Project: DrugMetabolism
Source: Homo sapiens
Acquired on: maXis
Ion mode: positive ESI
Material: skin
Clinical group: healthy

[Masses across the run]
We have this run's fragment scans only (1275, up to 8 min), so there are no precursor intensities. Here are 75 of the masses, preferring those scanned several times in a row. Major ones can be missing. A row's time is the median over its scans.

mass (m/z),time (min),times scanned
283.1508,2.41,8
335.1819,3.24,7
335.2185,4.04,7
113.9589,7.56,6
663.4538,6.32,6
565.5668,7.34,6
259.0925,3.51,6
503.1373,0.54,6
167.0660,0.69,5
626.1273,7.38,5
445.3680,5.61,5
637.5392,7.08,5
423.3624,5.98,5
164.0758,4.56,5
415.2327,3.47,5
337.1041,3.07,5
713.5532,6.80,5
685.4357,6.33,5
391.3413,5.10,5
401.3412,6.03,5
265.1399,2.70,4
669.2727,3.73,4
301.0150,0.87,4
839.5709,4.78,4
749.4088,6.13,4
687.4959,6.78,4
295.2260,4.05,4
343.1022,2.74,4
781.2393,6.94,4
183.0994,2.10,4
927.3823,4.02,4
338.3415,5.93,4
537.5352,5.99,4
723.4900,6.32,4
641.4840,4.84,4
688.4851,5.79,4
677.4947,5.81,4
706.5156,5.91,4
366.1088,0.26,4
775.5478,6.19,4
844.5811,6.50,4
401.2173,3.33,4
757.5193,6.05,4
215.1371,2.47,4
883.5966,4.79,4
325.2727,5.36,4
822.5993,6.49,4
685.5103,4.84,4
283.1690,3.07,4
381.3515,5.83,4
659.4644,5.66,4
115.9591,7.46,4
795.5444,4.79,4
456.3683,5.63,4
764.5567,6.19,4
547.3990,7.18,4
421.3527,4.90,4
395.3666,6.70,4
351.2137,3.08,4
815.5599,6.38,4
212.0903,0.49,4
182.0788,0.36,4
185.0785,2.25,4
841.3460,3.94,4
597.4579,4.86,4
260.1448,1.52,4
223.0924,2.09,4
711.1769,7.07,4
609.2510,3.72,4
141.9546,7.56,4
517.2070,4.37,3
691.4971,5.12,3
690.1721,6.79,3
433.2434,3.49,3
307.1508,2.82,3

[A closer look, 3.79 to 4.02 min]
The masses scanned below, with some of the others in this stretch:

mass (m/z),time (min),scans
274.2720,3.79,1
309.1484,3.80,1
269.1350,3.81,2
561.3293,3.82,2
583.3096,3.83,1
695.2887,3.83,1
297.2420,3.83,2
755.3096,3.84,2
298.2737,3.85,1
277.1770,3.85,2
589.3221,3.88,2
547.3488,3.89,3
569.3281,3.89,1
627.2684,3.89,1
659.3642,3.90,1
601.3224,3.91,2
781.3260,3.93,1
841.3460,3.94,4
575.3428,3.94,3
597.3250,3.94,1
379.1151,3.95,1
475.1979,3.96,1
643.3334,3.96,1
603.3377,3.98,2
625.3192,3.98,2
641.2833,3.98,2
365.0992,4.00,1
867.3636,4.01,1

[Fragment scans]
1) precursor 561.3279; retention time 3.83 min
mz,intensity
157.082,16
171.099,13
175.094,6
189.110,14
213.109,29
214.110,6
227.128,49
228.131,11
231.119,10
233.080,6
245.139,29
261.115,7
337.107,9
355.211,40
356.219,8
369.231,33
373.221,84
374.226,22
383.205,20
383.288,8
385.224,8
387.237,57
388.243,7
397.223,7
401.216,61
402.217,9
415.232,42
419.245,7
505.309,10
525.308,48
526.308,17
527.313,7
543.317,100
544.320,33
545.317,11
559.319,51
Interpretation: Best ion formula, uncertain: C28H49O11+.
Peak assignments:
- 543.317 = C28H47O10+ (loss of H2O)
- 525.308 = C28H45O9+ (loss of 2 H2O)
- 415.232 = C21H35O8+ (loss of C7H14O3)
- 401.216 = C20H33O8+ (loss of C8H16O3)
- 397.223 = C21H33O7+ (loss of C7H16O4)
- 387.237 = C20H35O7+ (loss of C8H14O4)
- 385.224 = C20H33O7+ (loss of C8H16O4)
- 383.205 = C20H31O7+ (loss of C8H18O4)
- 373.221 = C19H33O7+ (loss of C9H16O4)
- 355.211 = C19H31O6+
- 245.139 = C12H21O5+
- 233.080 = C13H13O4+
- 231.119 = C11H19O5+
- 227.128 = C12H19O4+
- 213.109 = C11H17O4+
- 189.110 = C9H17O4+
- 175.094 = C8H15O4+
- 171.099 = C9H15O3+

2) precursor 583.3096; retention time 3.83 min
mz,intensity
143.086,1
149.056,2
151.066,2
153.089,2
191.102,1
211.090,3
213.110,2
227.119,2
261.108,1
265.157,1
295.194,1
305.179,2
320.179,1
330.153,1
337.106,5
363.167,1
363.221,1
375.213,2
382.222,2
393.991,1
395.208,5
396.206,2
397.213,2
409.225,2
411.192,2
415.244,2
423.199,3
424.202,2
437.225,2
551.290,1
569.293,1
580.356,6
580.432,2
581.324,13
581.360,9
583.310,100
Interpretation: Best ion formula, uncertain: C28H48NaO11+. Another ion of the same compound would help confirm this.

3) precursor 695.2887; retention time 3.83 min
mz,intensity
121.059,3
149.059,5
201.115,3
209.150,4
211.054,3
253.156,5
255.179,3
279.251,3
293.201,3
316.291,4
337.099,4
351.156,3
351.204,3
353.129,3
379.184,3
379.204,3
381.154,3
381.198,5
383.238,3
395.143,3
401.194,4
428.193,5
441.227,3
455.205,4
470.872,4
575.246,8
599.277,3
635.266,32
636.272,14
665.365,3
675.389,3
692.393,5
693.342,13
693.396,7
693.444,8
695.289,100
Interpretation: Best ion formula, uncertain: C32H48NaO15+.
Peak assignments:
- 695.289 = C32H48NaO15+ precursor
- 599.277 = C31H44NaO10+ (loss of CH4O5)
- 395.143 = C21H24NaO6+
- 379.184 = C22H28NaO4+
- 209.150 = C11H22NaO2+
- 149.059 = C9H9O2+

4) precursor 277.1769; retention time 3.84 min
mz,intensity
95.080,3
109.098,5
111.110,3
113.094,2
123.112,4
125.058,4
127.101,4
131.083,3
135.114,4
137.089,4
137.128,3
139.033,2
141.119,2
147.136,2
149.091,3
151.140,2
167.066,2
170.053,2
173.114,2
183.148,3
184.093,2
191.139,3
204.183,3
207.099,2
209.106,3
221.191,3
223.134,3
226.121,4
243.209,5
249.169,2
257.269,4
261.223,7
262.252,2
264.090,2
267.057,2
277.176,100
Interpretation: Best ion formula, uncertain: C15H26NaO3+. This scan alone may not settle the call.

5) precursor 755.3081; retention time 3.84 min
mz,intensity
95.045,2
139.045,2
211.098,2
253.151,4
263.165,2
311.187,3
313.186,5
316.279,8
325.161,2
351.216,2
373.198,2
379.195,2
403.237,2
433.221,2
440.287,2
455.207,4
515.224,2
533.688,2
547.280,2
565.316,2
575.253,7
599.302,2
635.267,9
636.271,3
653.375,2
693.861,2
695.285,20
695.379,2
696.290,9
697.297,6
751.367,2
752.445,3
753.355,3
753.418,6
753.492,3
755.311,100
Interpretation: Best ion formula, uncertain: C34H52NaO17+. This scan alone may not settle the call.
Peak assignments:
- 755.311 = C34H52NaO17+ precursor
- 695.285 = C32H48NaO15+ (loss of C2H4O2)
- 547.280 = C28H44NaO9+
- 313.186 = C13H29O8+
- 311.187 = C17H27O5+
- 263.165 = C16H23O3+

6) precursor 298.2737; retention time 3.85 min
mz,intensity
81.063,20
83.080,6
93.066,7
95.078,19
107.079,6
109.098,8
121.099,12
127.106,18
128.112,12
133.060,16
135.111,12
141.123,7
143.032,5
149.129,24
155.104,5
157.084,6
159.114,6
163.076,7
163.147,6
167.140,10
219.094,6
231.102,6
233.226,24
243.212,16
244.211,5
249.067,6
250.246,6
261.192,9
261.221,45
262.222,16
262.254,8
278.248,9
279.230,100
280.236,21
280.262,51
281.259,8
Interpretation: Ion formula C18H36NO2+; adduct and structure open. Much of the strong signal is not assigned to this ion.

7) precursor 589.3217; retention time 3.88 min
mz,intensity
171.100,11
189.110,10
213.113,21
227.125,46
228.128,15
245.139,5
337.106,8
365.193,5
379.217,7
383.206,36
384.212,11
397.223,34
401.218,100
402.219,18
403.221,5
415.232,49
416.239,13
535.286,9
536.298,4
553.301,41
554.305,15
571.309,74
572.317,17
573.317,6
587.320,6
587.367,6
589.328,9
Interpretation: Best ion formula, uncertain: C29H49O12+.
Peak assignments:
- 571.309 = C29H47O11+ (loss of H2O)
- 553.301 = C29H45O10+ (loss of 2 H2O)
- 535.286 = C29H43O9+ (loss of 3 H2O)
- 415.232 = C21H35O8+ (loss of C8H14O4)
- 401.218 = C20H33O8+ (loss of C9H16O4)
- 397.223 = C21H33O7+ (loss of C8H16O5)
- 383.206 = C20H31O7+
- 365.193 = C20H29O6+
- 245.139 = C12H21O5+
- 227.125 = C12H19O4+
- 213.113 = C11H17O4+
- 189.110 = C9H17O4+
- 171.100 = C9H15O3+

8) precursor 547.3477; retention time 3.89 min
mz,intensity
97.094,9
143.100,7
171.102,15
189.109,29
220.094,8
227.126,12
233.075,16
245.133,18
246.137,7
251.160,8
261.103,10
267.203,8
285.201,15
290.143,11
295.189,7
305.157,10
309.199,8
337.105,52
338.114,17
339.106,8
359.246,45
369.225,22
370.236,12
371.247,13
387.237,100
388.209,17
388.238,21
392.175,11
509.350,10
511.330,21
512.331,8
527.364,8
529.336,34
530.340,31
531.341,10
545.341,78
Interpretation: Best ion formula, uncertain: C28H51O10+.
Peak assignments:
- 529.336 = C28H49O9+ (loss of H2O)
- 511.330 = C28H47O8+ (loss of 2 H2O)
- 387.237 = C20H35O7+ (loss of C8H16O3)
- 369.225 = C20H33O6+ (loss of C8H18O4)
- 305.157 = C14H25O7+
- 295.189 = C17H27O4+
- 251.160 = C15H23O3+
- 245.133 = C19H17+
- 227.126 = C12H19O4+
- 189.109 = C9H17O4+
- 171.102 = C9H15O3+

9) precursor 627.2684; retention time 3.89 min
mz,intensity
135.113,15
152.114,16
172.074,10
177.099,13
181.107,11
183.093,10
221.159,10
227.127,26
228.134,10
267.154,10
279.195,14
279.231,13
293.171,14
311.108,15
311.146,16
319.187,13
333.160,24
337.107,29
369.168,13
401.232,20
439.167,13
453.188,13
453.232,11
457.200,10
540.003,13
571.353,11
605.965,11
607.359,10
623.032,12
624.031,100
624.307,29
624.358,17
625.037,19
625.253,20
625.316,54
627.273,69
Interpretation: Best ion formula, uncertain: C36H39N2O8+. Another ion of the same compound would help confirm this.

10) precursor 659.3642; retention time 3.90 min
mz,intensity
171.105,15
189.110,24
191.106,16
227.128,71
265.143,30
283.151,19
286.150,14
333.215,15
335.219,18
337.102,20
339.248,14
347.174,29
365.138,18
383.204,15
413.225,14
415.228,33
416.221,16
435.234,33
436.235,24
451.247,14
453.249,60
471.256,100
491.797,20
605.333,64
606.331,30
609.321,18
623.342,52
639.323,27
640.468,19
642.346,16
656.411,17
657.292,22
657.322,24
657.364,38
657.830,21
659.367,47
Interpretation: Best ion formula, uncertain: C33H55O13+. This scan alone may not settle the call.
Peak assignments:
- 623.342 = C33H51O11+ (loss of 2 H2O)
- 609.321 = C32H49O11+
- 605.333 = C33H49O10+ (loss of 3 H2O)
- 471.256 = C24H39O9+ (loss of C9H16O4)
- 453.249 = C24H37O8+
- 451.247 = C21H39O10+
- 435.234 = C24H35O7+
- 415.228 = C21H35O8+
- 383.204 = C20H31O7+
- 347.174 = C27H23+
- 339.248 = C20H35O4+
- 335.219 = C20H31O4+
- 283.151 = C15H23O5+
- 265.143 = C15H21O4+
- 227.128 = C12H19O4+
- 191.106 = C12H15O2+
- 189.110 = C9H17O4+

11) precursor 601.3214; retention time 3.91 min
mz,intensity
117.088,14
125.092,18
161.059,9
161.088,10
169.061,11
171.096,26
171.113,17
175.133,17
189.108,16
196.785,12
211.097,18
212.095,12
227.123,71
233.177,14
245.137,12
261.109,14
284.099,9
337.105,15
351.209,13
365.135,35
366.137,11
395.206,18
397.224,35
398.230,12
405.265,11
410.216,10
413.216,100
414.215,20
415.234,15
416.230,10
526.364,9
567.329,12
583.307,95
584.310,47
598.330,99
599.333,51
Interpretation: Neutral losses: H2O to 583.307, H2S to 567.329. No confident formula. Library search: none.

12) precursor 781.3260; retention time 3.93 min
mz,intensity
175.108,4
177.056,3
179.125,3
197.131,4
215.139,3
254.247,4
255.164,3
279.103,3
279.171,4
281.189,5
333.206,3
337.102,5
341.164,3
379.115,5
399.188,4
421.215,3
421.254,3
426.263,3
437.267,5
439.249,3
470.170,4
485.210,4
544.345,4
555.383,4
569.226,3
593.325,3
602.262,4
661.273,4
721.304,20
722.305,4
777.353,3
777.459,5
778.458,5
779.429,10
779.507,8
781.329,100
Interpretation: Best ion formula, uncertain: C36H54NaO17+. This scan alone may not settle the call.
Peak assignments:
- 781.329 = C36H54NaO17+ precursor
- 661.273 = C30H45O16+ (loss of C6H9NaO)
- 569.226 = C27H37O13+
- 215.139 = C13H20NaO+
- 179.125 = C8H19O4+
- 177.056 = C10H9O3+
- 175.108 = C10H16NaO+

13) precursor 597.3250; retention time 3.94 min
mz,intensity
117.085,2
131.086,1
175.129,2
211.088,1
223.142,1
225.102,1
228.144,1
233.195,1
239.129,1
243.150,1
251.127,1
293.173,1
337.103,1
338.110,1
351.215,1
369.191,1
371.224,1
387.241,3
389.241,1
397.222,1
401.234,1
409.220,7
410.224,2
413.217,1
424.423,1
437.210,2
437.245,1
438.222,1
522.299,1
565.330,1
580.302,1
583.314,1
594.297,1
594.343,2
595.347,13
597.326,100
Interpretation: Ion formula C29H50NaO11+; adduct and structure open. This scan alone may not settle the call.

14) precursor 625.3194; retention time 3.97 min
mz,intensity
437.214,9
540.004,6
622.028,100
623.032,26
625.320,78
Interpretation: Best ion formula, uncertain: C30H50NaO12+. Another ion of the same compound would help confirm this. Much of the strong signal is not assigned to this ion.

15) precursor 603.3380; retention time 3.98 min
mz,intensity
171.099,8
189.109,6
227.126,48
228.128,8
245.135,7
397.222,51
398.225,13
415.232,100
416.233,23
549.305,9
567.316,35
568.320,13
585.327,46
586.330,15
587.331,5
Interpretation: Best ion formula, uncertain: C30H51O12+.
Peak assignments:
- 585.327 = C30H49O11+ (loss of H2O)
- 567.316 = C30H47O10+ (loss of 2 H2O)
- 549.305 = C30H45O9+ (loss of 3 H2O)
- 415.232 = C21H35O8+ (loss of C9H16O4)
- 397.222 = C21H33O7+
- 245.135 = C12H21O5+
- 227.126 = C12H19O4+
- 189.109 = C9H17O4+
- 171.099 = C9H15O3+

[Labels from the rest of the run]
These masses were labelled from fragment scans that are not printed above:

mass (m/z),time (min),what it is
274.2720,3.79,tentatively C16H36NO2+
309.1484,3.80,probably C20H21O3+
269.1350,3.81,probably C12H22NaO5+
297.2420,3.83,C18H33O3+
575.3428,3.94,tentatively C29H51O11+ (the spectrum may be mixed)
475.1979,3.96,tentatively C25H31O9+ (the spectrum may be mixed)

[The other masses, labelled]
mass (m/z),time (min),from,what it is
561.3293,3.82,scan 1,tentatively C28H49O11+
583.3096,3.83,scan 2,tentatively C28H48NaO11+
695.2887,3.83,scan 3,tentatively C32H48NaO15+
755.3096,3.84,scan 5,tentatively C34H52NaO17+
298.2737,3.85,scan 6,probably C18H36NO2+ (the spectrum may be mixed)
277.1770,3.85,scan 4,tentatively C15H26NaO3+
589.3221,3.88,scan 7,tentatively C29H49O12+
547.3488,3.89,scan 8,tentatively C28H51O10+
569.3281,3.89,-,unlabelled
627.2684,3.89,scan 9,tentatively C36H39N2O8+
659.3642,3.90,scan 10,tentatively C33H55O13+
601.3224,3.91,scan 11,unlabelled
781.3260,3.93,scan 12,tentatively C36H54NaO17+
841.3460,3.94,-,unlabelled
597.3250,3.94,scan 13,probably C29H50NaO11+
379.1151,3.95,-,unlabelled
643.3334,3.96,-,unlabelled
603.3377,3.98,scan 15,tentatively C30H51O12+
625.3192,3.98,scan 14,tentatively C30H50NaO12+ (the spectrum may be mixed)
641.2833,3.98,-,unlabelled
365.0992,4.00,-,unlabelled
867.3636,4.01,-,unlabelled